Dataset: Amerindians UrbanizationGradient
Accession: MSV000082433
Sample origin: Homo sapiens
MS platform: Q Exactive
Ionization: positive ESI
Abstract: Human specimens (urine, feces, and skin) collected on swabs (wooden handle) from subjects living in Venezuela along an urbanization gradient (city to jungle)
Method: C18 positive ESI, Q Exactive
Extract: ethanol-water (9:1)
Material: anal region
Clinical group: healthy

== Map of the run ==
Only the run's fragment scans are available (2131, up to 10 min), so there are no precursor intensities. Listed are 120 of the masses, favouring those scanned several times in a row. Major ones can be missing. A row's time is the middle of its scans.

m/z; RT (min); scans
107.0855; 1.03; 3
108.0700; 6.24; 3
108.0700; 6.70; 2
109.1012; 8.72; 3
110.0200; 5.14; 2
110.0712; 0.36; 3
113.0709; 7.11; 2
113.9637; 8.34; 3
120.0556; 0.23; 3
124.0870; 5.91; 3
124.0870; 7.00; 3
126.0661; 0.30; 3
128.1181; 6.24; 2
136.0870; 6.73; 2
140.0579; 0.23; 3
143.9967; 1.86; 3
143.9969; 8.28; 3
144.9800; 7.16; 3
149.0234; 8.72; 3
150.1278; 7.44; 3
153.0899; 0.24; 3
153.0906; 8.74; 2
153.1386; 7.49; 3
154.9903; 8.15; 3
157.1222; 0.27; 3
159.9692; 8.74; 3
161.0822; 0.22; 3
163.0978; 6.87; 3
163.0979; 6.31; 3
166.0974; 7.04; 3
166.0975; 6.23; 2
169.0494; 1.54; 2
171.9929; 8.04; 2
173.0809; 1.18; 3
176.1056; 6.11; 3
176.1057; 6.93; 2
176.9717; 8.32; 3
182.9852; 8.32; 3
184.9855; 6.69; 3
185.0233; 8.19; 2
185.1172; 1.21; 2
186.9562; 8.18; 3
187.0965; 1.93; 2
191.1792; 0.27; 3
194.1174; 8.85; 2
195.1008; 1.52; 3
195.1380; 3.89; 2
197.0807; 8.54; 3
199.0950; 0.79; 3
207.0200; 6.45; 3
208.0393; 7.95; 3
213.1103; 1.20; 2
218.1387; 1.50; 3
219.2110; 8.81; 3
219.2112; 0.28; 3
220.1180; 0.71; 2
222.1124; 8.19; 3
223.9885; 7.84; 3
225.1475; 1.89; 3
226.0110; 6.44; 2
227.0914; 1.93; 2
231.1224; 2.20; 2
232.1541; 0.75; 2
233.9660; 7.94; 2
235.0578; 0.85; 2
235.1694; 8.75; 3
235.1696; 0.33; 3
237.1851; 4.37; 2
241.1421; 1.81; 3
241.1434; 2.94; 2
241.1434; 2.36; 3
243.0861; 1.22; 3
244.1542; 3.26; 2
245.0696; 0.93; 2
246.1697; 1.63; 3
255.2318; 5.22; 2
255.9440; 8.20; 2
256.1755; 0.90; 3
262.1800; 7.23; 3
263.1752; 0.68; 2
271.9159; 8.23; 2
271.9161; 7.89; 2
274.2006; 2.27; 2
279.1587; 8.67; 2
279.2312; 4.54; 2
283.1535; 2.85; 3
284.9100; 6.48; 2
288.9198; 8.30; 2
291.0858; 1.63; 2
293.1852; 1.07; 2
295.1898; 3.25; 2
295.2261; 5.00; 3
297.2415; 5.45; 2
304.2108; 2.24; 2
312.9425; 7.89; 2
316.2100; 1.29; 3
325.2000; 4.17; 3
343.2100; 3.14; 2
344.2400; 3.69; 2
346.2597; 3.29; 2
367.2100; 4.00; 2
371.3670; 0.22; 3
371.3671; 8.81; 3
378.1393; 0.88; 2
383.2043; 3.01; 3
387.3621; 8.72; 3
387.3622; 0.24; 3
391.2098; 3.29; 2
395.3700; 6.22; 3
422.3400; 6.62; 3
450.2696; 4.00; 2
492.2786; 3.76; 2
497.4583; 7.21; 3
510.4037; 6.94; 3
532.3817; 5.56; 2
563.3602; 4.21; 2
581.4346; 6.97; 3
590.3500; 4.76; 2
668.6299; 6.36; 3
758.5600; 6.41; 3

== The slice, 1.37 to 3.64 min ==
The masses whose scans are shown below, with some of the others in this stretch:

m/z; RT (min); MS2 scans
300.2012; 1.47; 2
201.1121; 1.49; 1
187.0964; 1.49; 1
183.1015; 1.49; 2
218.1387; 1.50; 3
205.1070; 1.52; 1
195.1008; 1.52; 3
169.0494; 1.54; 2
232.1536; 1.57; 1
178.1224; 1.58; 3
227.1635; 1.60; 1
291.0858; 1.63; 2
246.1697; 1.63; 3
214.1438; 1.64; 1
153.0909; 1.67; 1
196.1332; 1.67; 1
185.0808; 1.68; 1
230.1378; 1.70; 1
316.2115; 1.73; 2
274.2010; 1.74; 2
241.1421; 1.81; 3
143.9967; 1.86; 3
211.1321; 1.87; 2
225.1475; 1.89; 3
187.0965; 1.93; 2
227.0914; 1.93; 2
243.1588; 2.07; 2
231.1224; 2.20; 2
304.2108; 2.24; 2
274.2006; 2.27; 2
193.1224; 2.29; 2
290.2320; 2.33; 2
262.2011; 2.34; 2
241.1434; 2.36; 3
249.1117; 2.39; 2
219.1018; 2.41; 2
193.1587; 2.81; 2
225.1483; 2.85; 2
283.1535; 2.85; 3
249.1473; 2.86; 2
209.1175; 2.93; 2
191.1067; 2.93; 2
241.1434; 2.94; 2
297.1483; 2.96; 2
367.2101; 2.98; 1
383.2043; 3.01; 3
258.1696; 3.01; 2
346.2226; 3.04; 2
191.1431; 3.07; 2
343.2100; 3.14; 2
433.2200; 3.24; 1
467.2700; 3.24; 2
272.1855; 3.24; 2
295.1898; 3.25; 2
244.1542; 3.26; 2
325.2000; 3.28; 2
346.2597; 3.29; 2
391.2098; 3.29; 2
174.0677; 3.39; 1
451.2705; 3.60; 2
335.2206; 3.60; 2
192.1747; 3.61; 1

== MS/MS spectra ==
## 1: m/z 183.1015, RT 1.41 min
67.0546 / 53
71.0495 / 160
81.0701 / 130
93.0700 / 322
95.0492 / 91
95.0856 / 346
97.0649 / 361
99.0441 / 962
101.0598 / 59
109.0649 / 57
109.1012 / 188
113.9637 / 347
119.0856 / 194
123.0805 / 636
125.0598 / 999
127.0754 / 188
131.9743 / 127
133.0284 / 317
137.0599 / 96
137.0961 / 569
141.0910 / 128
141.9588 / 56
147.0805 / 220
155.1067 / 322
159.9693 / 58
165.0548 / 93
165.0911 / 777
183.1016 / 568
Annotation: Composition C10H15O3+; not identified further. (p = 1.00).
Peak assignments:
- 183.1016: C10H15O3+ (precursor)
- 165.0911: C10H13O2+ loss of H2O
- 155.1067: C9H15O2+ loss of CO
- 147.0805: C10H11O+ loss of 2 H2O
- 141.0910: C8H13O2+ loss of C2H2O
- 137.0961: C9H13O+ loss of CH2O2
- 137.0599: C8H9O2+ loss of C2H6O
- 127.0754: C7H11O2+ loss of C3H4O
- 125.0598: C7H9O2+ loss of C3H6O
- 119.0856: C9H11+ loss of CH2O2 + H2O
- 109.1012: C8H13+ loss of C2H2O3
- 109.0649: C7H9O+ loss of C3H6O2
- 101.0598: C5H9O2+ loss of C5H6O
- 99.0441: C5H7O2+ loss of C5H8O
- 97.0649: C6H9O+ loss of C4H6O2
- 95.0856: C7H11+ loss of C3H4O3
- 95.0492: C6H7O+ loss of C4H8O2
- 93.0700: C7H9+ loss of C3H6O3
- 81.0701: C6H9+ loss of C4H6O3
- 71.0495: C4H7O+ loss of C6H8O2
- 67.0546: C5H7+ loss of C5H8O3

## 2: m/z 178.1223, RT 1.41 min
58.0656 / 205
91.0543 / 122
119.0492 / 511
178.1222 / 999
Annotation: Composition C11H16NO+; not identified further. (p = 1.00). Class: Benzene and substituted derivatives.
Peak assignments:
- 178.1222: C11H16NO+ (precursor)
- 119.0492: C8H7O+ loss of C3H9N
- 91.0543: C7H7+ loss of C4H9NO
- 58.0656: C3H8N+ loss of C8H8O
Chance of each structure for C11H16NO [M]+:
- 0.31 (3-formylphenyl)methyl-trimethylazanium, C[N+](C)(C)Cc1cccc(C=O)c1
- 0.27 (2-formylphenyl)methyl-trimethylazanium, C[N+](C)(C)Cc1ccccc1C=O
- 0.16 trimethyl(phenacyl)azanium, C[N+](C)(C)CC(=O)c1ccccc1
- 0.04 (4-formylphenyl)methyl-trimethylazanium, C[N+](C)(C)Cc1ccc(C=O)cc1
- 0.22 other

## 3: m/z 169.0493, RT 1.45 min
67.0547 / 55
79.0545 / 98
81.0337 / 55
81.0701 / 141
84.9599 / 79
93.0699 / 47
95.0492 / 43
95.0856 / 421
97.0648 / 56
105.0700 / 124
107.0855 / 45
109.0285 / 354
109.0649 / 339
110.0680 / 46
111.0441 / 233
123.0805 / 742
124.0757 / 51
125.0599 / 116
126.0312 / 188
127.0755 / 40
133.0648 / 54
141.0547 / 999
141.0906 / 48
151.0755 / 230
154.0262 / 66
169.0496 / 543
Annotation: C8H9O4+; most likely C8H8O4 as [M+H]+. No structure assigned. (p = 0.96).
Peak assignments:
- 169.0496: C8H9O4+ (precursor)
- 141.0547: C7H9O3+ loss of CO
- 126.0312: C6H6O3+•
- 125.0599: C7H9O2+ loss of CO2
- 111.0441: C6H7O2+ loss of C2H2O2
- 109.0285: C6H5O2+ loss of C2H4O2
- 97.0648: C6H9O+ loss of C2O3
- 95.0492: C6H7O+ loss of C2H2O3
- 81.0701: C6H9+ loss of C2O4
- 81.0337: C5H5O+ loss of C3H4O3
- 79.0545: C6H7+ loss of C2H2O4
- 67.0547: C5H7+ loss of C3H2O4
Chance of each structure for C8H8O4 [M+H]+:
- 0.18 2,6-Dimethoxyquinone, COC1=CC(=O)C=C(OC)C1=O
- 0.14 2,5-Dimethoxy-1,4-benzoquinone, COC1=CC(=O)C(OC)=CC1=O
- 0.05 4,5-dimethoxycyclohexa-3,5-diene-1,2-dione, COC1=CC(=O)C(=O)C=C1OC
- 0.04 3,5-dimethoxycyclohexa-3,5-diene-1,2-dione, COC1=CC(=O)C(=O)C(OC)=C1
- 0.59 other

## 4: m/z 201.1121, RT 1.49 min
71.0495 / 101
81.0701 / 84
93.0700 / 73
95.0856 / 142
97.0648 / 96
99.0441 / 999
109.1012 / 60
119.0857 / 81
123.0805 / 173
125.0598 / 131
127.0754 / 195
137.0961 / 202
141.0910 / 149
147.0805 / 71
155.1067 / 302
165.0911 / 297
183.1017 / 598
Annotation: C10H17O4+; most likely C10H16O4 as [M+H]+. No structure assigned. (p = 0.92).
Peak assignments:
- 183.1017: C10H15O3+ loss of H2O
- 165.0911: C10H13O2+ loss of 2 H2O
- 155.1067: C9H15O2+ loss of CH2O2
- 147.0805: C10H11O+ loss of 3 H2O
- 141.0910: C8H13O2+ loss of C2H4O2
- 137.0961: C9H13O+ loss of CH2O2 + H2O
- 127.0754: C7H11O2+ loss of C3H6O2
- 125.0598: C7H9O2+ loss of C3H8O2
- 119.0857: C9H11+
- 109.1012: C8H13+ loss of C2H4O4
- 99.0441: C5H7O2+ loss of C5H10O2
- 97.0648: C6H9O+ loss of C4H8O3
- 95.0856: C7H11+ loss of C3H6O4
- 93.0700: C7H9+ loss of C3H8O4
- 81.0701: C6H9+ loss of C4H8O4
- 71.0495: C4H7O+ loss of C6H10O3
Chance of each structure for C10H16O4 [M+H]+:
- 0.31 6,9-dioxo-decanoic acid, CC(=O)CCC(=O)CCCCC(=O)O
- 0.69 other

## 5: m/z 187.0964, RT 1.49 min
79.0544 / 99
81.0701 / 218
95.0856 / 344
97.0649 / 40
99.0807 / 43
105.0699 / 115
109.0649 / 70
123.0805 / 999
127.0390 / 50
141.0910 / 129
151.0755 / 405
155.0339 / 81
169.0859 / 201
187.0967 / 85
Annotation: Composition C9H15O4+; not identified further. (p = 1.00).
Peak assignments:
- 187.0967: C9H15O4+ (precursor)
- 169.0859: C9H13O3+ loss of H2O
- 151.0755: C9H11O2+ loss of 2 H2O
- 141.0910: C8H13O2+ loss of CH2O2
- 127.0390: C6H7O3+ loss of C3H8O
- 109.0649: C7H9O+ loss of C2H6O3
- 105.0699: C8H9+
- 99.0807: C6H11O+ loss of C3H4O3
- 97.0649: C6H9O+ loss of C3H6O3
- 95.0856: C7H11+ loss of C2H4O4
- 81.0701: C6H9+ loss of C3H6O4
- 79.0544: C6H7+ loss of C3H8O4

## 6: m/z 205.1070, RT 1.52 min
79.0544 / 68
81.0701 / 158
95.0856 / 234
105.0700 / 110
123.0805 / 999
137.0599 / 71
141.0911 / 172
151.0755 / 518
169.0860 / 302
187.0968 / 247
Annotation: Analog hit: Hydroxysebacic acid | O=C(O)CCCCCCC(O)CC(=O)O | [M+H]+ | delta -14.0157 | -CH2. That gives C9H16O5 ([M+H]+). The scaffold is a hypothesis.
Peak assignments:
- 187.0968: C9H15O4+ loss of H2O
- 169.0860: C9H13O3+ loss of 2 H2O
- 151.0755: C9H11O2+ loss of 3 H2O
- 141.0911: C8H13O2+ loss of CH2O2 + H2O
- 105.0700: C8H9+
- 95.0856: C7H11+ loss of C2H6O5
- 81.0701: C6H9+ loss of C3H8O5
- 79.0544: C6H7+

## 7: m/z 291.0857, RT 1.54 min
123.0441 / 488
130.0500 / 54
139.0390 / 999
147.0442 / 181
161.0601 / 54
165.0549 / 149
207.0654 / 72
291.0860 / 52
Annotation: C15H14O6, seen as [M+H]+. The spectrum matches epicatechin, c1cc(O)c(O)cc1C1Oc2cc(O)cc(O)c2CC1O (MSI level 2). Ambiguous: 3`,4,4`,5,7-Pentahydroxyflavan (Oc1cc(O)c2c(c1)OC(c1ccc(O)c(O)c1)CC2O) fits too. Belongs to Phenylpropanoids and polyketides > Flavonoids.
Peak assignments:
- 291.0860: C15H15O6+ (precursor)
- 207.0654: C11H11O4+ loss of C4H4O2
- 165.0549: C9H9O3+ loss of C6H6O3
- 161.0601: C10H9O2+ loss of C5H6O4
- 147.0442: C9H7O2+ loss of C6H8O4
- 139.0390: C7H7O3+ loss of C8H8O3
- 123.0441: C7H7O2+ loss of C8H8O4

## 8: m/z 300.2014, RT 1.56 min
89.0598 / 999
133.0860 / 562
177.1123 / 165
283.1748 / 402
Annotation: C12H26O7, seen as [M+NH4]+; assigned to Hexaethylene glycol, OCCOCCOCCOCCOCCOCCO. (p = 0.94).
Peak assignments:
- 283.1748: C12H27O7+ loss of NH3
- 89.0598: C4H9O2+ from *CCOCCO
Chance of each structure for C12H26O7 [M+NH4]+:
- 0.94 Hexaethylene glycol, OCCOCCOCCOCCOCCOCCO
- 0.06 other

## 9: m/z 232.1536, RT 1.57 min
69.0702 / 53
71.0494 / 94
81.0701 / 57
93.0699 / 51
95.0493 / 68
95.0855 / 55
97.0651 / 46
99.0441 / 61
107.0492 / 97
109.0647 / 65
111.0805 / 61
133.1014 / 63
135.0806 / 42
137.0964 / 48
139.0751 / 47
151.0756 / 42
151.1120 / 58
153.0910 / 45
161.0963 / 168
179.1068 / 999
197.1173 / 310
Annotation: C11H22NO4+; most likely C11H18O4 as [M+NH4]+. No structure assigned. (p = 0.97).
Peak assignments:
- 197.1173: C11H17O3+ loss of H2O + NH3
- 179.1068: C11H15O2+ loss of 2 H2O + NH3
- 161.0963: C11H13O+
- 153.0910: C9H13O2+
- 151.1120: C10H15O+
- 151.0756: C9H11O2+
- 139.0751: C8H11O2+
- 137.0964: C9H13O+
- 135.0806: C9H11O+
- 111.0805: C7H11O+ loss of C4H11NO3
- 109.0647: C7H9O+
- 107.0492: C7H7O+
- 99.0441: C5H7O2+ loss of C6H15NO2
- 97.0651: C6H9O+ loss of C5H13NO3
- 95.0855: C7H11+ loss of C4H11NO4
- 95.0493: C6H7O+
- 93.0699: C7H9+
- 81.0701: C6H9+ loss of C5H13NO4
- 71.0494: C4H7O+ loss of C7H15NO3
- 69.0702: C5H9+ loss of C6H13NO4

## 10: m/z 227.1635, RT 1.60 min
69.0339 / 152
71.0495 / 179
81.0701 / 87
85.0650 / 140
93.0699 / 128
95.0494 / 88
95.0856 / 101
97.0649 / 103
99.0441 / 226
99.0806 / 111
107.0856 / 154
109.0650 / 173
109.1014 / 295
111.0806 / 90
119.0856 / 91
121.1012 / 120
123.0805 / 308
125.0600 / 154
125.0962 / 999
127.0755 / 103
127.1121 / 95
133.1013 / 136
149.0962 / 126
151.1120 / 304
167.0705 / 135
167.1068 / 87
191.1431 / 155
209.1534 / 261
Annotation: C13H23O3+; most likely C13H22O3 as [M+H]+. No structure assigned. (p = 0.99).
Peak assignments:
- 209.1534: C13H21O2+ loss of H2O
- 191.1431: C13H19O+ loss of 2 H2O
- 167.1068: C10H15O2+ loss of C3H8O
- 151.1120: C10H15O+ loss of C3H8O2
- 149.0962: C10H13O+
- 127.1121: C8H15O+ loss of C5H8O2
- 127.0755: C7H11O2+ loss of C6H12O
- 125.0600: C7H9O2+ loss of C6H14O
- 119.0856: C9H11+
- 111.0806: C7H11O+ loss of C6H12O2
- 109.1014: C8H13+ loss of C5H10O3
- 109.0650: C7H9O+ loss of C6H14O2
- 107.0856: C8H11+ loss of C5H12O3
- 99.0806: C6H11O+ loss of C7H12O2
- 99.0441: C5H7O2+ loss of C8H16O
- 97.0649: C6H9O+ loss of C7H14O2
- 95.0856: C7H11+ loss of C6H12O3
- 95.0494: C6H7O+ loss of C7H16O2
- 93.0699: C7H9+ loss of C6H14O3
- 85.0650: C5H9O+ loss of C8H14O2
- 81.0701: C6H9+ loss of C7H14O3
- 71.0495: C4H7O+ loss of C9H16O2
- 69.0339: C4H5O+ loss of C9H18O2

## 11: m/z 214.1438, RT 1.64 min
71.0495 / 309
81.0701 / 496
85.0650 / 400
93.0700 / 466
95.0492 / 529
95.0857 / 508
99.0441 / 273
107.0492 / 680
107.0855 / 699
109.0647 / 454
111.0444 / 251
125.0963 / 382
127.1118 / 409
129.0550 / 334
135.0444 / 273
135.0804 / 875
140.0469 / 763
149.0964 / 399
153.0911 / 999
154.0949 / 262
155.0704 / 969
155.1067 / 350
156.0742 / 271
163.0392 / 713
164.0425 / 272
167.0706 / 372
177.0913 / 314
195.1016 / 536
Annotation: C11H20NO3+; most likely C11H16O3 as [M+NH4]+. No structure assigned. (p = 0.98).
Peak assignments:
- 155.1067: C9H15O2+ loss of C2H5NO
- 155.0704: C8H11O3+ loss of C3H9N
- 153.0911: C9H13O2+ loss of C2H7NO
- 149.0964: C10H13O+
- 140.0469: C7H8O3+•
- 135.0804: C9H11O+
- 129.0550: C6H9O3+ loss of C5H11N
- 127.1118: C8H15O+ loss of C3H5NO2
- 111.0444: C6H7O2+ loss of C5H13NO
- 109.0647: C7H9O+ loss of C4H11NO2
- 107.0855: C8H11+ loss of C3H9NO3
- 107.0492: C7H7O+
- 99.0441: C5H7O2+ loss of C6H13NO
- 95.0857: C7H11+ loss of C4H9NO3
- 95.0492: C6H7O+ loss of C5H13NO2
- 93.0700: C7H9+ loss of C4H11NO3
- 85.0650: C5H9O+ loss of C6H11NO2
- 81.0701: C6H9+ loss of C5H11NO3
- 71.0495: C4H7O+ loss of C7H13NO2

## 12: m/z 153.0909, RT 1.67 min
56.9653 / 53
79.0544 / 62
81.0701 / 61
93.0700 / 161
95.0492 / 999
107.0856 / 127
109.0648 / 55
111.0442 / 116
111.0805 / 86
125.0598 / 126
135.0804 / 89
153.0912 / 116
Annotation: Composition C9H13O2+; not identified further. (p = 1.00).
Peak assignments:
- 153.0912: C9H13O2+ (precursor)
- 135.0804: C9H11O+ loss of H2O
- 125.0598: C7H9O2+ loss of C2H4
- 111.0805: C7H11O+ loss of C2H2O
- 111.0442: C6H7O2+ loss of C3H6
- 109.0648: C7H9O+ loss of C2H4O
- 107.0856: C8H11+ loss of CH2O2
- 95.0492: C6H7O+ loss of C3H6O
- 93.0700: C7H9+ loss of C2H4O2
- 81.0701: C6H9+ loss of C3H4O2
- 79.0544: C6H7+ loss of C3H6O2

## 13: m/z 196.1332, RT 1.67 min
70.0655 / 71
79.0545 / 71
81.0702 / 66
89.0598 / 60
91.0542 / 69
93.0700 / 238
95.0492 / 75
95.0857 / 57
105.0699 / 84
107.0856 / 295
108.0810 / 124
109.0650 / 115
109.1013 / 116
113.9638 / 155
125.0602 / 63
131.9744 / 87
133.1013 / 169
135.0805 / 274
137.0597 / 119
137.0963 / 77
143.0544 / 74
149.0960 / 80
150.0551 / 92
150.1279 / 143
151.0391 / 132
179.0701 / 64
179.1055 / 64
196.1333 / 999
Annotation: Composition C11H18NO2+; not identified further. (p = 1.00).
Peak assignments:
- 196.1333: C11H18NO2+ (precursor)
- 150.1279: C10H16N+ loss of CH2O2
- 149.0960: C10H13O+ loss of CH5NO
- 137.0963: C9H13O+ loss of C2H5NO
- 137.0597: C8H9O2+ loss of C3H9N
- 135.0805: C9H11O+ loss of C2H7NO
- 125.0602: C7H9O2+ loss of C4H9N
- 109.1013: C8H13+ loss of C3H5NO2
- 109.0650: C7H9O+ loss of C4H9NO
- 107.0856: C8H11+ loss of C3H7NO2
- 105.0699: C8H9+ loss of C3H9NO2
- 95.0857: C7H11+ loss of C4H7NO2
- 95.0492: C6H7O+ loss of C5H11NO
- 93.0700: C7H9+ loss of C4H9NO2
- 91.0542: C7H7+ loss of C4H11NO2
- 81.0702: C6H9+ loss of C5H9NO2
- 79.0545: C6H7+ loss of C5H11NO2

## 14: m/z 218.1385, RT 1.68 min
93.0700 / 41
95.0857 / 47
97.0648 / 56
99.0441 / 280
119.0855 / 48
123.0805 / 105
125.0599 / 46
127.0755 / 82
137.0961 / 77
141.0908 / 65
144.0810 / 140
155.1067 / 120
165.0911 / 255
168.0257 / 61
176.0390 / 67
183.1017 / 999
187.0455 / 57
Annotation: Comes out with scan 4, and together they fit one molecule, C10H16O4, as [M+H]+ there and [M+NH4]+ here. The ion is then C10H20NO4+.
Peak assignments:
- 183.1017: C10H15O3+ loss of H2O + NH3
- 165.0911: C10H13O2+ loss of 2 H2O + NH3
- 155.1067: C9H15O2+ loss of CH5NO2
- 141.0908: C8H13O2+ loss of C2H7NO2
- 137.0961: C9H13O+
- 127.0755: C7H11O2+ loss of C3H9NO2
- 125.0599: C7H9O2+
- 119.0855: C9H11+
- 99.0441: C5H7O2+ loss of C5H13NO2
- 97.0648: C6H9O+ loss of C4H11NO3
- 95.0857: C7H11+ loss of C3H9NO4
- 93.0700: C7H9+

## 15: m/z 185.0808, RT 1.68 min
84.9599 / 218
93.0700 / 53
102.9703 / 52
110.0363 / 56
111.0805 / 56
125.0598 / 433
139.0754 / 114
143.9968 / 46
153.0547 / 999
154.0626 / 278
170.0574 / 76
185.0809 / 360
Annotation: Composition C9H13O4+; not identified further. (p = 1.00).
Peak assignments:
- 185.0809: C9H13O4+ (precursor)
- 154.0626: C8H10O3+•
- 153.0547: C8H9O3+ loss of CH4O
- 139.0754: C8H11O2+ loss of CH2O2
- 125.0598: C7H9O2+ loss of C2H4O2
- 111.0805: C7H11O+ loss of C2H2O3
- 93.0700: C7H9+ loss of C2H4O4

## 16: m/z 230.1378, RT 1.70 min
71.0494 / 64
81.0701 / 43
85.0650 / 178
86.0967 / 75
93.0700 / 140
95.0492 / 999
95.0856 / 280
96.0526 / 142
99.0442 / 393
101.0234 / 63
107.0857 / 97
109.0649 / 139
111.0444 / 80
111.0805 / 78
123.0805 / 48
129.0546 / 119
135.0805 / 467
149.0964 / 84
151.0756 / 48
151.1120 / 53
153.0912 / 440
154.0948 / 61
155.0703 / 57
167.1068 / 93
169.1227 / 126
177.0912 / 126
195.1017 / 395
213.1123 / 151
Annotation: C11H20NO4+; most likely C11H16O4 as [M+NH4]+. No structure assigned. (p = 0.99).
Peak assignments:
- 213.1123: C11H17O4+ loss of NH3
- 195.1017: C11H15O3+ loss of H2O + NH3
- 177.0912: C11H13O2+ loss of 2 H2O + NH3
- 169.1227: C10H17O2+ loss of CH3NO2
- 167.1068: C10H15O2+ loss of CH5NO2
- 155.0703: C8H11O3+ loss of C3H9NO
- 153.0912: C9H13O2+ loss of C2H7NO2
- 151.1120: C10H15O+ loss of CH5NO3
- 151.0756: C9H11O2+
- 149.0964: C10H13O+
- 135.0805: C9H11O+
- 129.0546: C6H9O3+ loss of C5H11NO
- 111.0805: C7H11O+ loss of C4H9NO3
- 111.0444: C6H7O2+ loss of C5H13NO2
- 109.0649: C7H9O+ loss of C4H11NO3
- 107.0857: C8H11+ loss of C3H9NO4
- 101.0234: C4H5O3+ loss of C7H15NO
- 99.0442: C5H7O2+ loss of C6H13NO2
- 95.0856: C7H11+ loss of C4H9NO4
- 95.0492: C6H7O+ loss of C5H13NO3
- 93.0700: C7H9+ loss of C4H11NO4
- 85.0650: C5H9O+ loss of C6H11NO3
- 81.0701: C6H9+ loss of C5H11NO4
- 71.0494: C4H7O+ loss of C7H13NO3

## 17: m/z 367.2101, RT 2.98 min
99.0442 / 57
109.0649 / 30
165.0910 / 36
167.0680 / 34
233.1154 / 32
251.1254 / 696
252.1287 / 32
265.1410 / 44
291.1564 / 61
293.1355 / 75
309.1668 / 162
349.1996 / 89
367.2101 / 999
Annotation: Probably not a sample metabolite as such: magnesium adduct ion, MgC16H36O5Cl+. (p = 0.67)

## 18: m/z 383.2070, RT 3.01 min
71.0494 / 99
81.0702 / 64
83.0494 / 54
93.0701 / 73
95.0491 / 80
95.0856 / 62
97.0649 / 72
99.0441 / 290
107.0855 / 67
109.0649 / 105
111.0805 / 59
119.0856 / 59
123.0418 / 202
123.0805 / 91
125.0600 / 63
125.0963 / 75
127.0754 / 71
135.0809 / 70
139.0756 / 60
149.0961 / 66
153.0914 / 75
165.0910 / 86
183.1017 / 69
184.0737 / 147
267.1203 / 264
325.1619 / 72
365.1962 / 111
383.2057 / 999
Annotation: Neutral losses: H2O to 365.1962. Fragments with one fitting formula: 135.0809 C9H11O+, 125.0600 C7H9O2+, 119.0856 C9H11+, 109.0649 C7H9O+, 107.0855 C8H11+, 99.0441 C5H7O2+, 97.0649 C6H9O+, 95.0856 C7H11+, 93.0701 C7H9+, 83.0494 C5H7O+, 81.0702 C6H9+, 71.0494 C4H7O+.

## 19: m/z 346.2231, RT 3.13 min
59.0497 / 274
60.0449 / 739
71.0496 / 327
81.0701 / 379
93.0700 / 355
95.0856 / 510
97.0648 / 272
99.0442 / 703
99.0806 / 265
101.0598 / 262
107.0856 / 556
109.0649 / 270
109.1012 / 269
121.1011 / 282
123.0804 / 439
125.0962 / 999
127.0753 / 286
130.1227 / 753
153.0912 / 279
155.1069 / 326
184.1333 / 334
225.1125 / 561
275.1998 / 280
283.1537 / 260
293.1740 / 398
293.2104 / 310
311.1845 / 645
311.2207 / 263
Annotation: Tentative composition C17H32NO6+. A better scan would help confirm this. (p = 0.88).
Peak assignments:
- 311.1845: C17H27O5+ loss of H2O + NH3
- 293.1740: C17H25O4+ loss of 2 H2O + NH3
- 283.1537: C15H23O5+
- 184.1333: C10H18NO2+ loss of C7H14O4
- 155.1069: C9H15O2+ loss of C8H17NO4
- 153.0912: C9H13O2+ loss of C8H19NO4
- 127.0753: C7H11O2+
- 109.1012: C8H13+
- 109.0649: C7H9O+
- 107.0856: C8H11+
- 101.0598: C5H9O2+
- 99.0806: C6H11O+
- 99.0442: C5H7O2+
- 97.0648: C6H9O+
- 95.0856: C7H11+
- 93.0700: C7H9+
- 81.0701: C6H9+
- 71.0496: C4H7O+
- 59.0497: C3H7O+

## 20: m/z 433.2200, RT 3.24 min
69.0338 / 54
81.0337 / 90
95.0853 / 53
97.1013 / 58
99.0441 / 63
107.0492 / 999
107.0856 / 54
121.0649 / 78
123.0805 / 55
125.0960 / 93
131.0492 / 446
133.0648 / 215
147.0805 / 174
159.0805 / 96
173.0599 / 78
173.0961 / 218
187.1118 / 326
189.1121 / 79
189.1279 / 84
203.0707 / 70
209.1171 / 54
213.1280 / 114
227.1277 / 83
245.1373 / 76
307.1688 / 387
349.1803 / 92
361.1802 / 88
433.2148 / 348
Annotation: C24H33O7+; most likely C24H32O7 as [M+H]+. No structure assigned. (p = 0.79).
Peak assignments:
- 361.1802: C24H25O3+
- 349.1803: C23H25O3+
- 307.1688: C21H23O2+
- 245.1373: C12H21O5+ loss of C12H12O2
- 227.1277: C12H19O4+
- 213.1280: C15H17O+
- 209.1171: C12H17O3+
- 203.0707: C12H11O3+
- 189.1279: C13H17O+
- 189.1121: C9H17O4+
- 187.1118: C13H15O+
- 173.0961: C12H13O+
- 173.0599: C11H9O2+
- 159.0805: C11H11O+
- 147.0805: C10H11O+
- 133.0648: C9H9O+
- 131.0492: C9H7O+
- 121.0649: C8H9O+
- 107.0856: C8H11+
- 107.0492: C7H7O+
- 99.0441: C5H7O2+
- 97.1013: C7H13+
- 95.0853: C7H11+
- 81.0337: C5H5O+
- 69.0338: C4H5O+

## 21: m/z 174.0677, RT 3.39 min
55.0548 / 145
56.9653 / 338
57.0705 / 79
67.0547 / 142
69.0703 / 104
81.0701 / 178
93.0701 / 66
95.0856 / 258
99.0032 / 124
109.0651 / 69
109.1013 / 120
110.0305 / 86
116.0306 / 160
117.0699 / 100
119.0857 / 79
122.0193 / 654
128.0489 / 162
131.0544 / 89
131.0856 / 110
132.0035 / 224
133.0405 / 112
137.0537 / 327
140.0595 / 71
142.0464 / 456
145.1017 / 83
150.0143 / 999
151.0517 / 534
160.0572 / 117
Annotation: Fragments with one fitting formula: 117.0699 C9H9+, 109.1013 C8H13+, 109.0651 C7H9O+, 95.0856 C7H11+, 93.0701 C7H9+, 81.0701 C6H9+, 69.0703 C5H9+, 67.0547 C5H7+, 57.0705 C4H9+, 55.0548 C4H7+.

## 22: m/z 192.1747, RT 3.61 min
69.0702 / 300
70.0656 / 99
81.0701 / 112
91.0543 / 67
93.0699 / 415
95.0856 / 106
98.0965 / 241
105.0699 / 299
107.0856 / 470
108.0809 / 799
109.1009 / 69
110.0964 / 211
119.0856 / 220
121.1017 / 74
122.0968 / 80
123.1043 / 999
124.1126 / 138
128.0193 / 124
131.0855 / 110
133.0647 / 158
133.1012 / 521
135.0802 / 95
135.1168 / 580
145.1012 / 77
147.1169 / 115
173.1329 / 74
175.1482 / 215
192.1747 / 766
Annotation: Composition C13H22N+; not identified further. (p = 0.99).
Peak assignments:
- 192.1747: C13H22N+ (precursor)
- 175.1482: C13H19+ loss of NH3
- 147.1169: C11H15+ loss of C2H7N
- 135.1168: C10H15+ loss of C3H7N
- 124.1126: C8H14N+ loss of C5H8
- 122.0968: C8H12N+ loss of C5H10
- 119.0856: C9H11+ loss of C4H11N
- 110.0964: C7H12N+ loss of C6H10
- 109.1009: C8H13+ loss of C5H9N
- 108.0809: C7H10N+ loss of C6H12
- 107.0856: C8H11+ loss of C5H11N
- 105.0699: C8H9+ loss of C5H13N
- 98.0965: C6H12N+ loss of C7H10
- 95.0856: C7H11+ loss of C6H11N
- 93.0699: C7H9+ loss of C6H13N
- 91.0543: C7H7+ loss of C6H15N
- 81.0701: C6H9+ loss of C7H13N
- 70.0656: C4H8N+ loss of C9H14
- 69.0702: C5H9+ loss of C8H13N

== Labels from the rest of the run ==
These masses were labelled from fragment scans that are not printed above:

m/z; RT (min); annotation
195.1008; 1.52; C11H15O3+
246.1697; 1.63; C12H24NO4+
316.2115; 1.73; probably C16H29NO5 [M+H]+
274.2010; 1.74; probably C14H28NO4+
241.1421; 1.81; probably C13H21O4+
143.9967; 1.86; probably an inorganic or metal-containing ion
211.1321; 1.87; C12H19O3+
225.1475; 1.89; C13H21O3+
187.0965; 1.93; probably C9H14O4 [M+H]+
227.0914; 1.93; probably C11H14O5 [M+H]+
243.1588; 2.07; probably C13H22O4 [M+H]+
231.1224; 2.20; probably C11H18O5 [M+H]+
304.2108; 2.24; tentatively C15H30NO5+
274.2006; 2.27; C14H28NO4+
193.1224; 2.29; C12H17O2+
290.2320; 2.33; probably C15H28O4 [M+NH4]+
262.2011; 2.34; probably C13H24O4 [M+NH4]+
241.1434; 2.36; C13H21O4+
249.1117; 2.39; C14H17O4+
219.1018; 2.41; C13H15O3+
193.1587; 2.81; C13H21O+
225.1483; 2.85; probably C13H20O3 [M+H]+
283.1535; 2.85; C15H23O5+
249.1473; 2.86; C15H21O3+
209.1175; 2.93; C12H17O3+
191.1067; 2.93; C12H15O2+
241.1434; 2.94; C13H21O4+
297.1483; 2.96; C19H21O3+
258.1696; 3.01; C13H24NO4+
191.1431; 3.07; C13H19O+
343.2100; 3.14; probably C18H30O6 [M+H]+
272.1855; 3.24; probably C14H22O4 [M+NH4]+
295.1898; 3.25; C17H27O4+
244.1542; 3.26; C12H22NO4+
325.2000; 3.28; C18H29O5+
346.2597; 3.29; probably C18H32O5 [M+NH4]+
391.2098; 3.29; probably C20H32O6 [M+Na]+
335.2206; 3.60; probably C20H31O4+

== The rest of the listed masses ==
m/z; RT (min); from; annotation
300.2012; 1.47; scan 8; Hexaethylene glycol, C12H26O7 [M+NH4]+, usually a lab contaminant
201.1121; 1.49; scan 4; probably C10H16O4 [M+H]+
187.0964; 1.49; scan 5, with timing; probably [M+H-H2O]+ of the molecule that gives 205.1070 (C9H16O5)
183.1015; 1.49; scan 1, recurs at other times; C10H15O3+ (perhaps background, or a peak's tail)
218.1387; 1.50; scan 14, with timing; probably [M+NH4]+ of the molecule that gives 201.1121 (C10H16O4)
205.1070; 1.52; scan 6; probably C9H16O5 [M+H]+
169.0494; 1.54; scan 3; probably C8H8O4 [M+H]+
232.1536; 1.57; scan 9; probably C11H18O4 [M+NH4]+
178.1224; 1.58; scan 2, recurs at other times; C11H16NO+ (perhaps background, or a peak's tail)
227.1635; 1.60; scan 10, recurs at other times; probably C13H22O3 [M+H]+ (perhaps background, or a peak's tail)
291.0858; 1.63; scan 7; putatively epicatechin or an isomer, C15H14O6 [M+H]+
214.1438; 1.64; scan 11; probably C11H16O3 [M+NH4]+
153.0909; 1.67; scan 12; C9H13O2+
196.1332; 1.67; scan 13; C11H18NO2+
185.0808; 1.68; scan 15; C9H13O4+
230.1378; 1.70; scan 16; probably C11H16O4 [M+NH4]+
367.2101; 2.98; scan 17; probably a magnesium adduct ion
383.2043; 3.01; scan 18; no label
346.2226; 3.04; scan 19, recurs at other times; tentatively C17H32NO6+ (perhaps background, or a peak's tail)
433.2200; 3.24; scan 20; probably C24H32O7 [M+H]+
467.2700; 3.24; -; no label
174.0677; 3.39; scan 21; no label
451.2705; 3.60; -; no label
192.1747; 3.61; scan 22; C13H22N+

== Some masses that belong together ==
- At 1.49 min, 2 masses probably come from one molecule, C10H16O4: 201.1121 [M+H]+ and 218.1387 [M+NH4]+.
- At 1.52 min, 2 masses probably come from one molecule, C9H16O5: 205.1070 [M+H]+ and 187.0964 [M+H-H2O]+.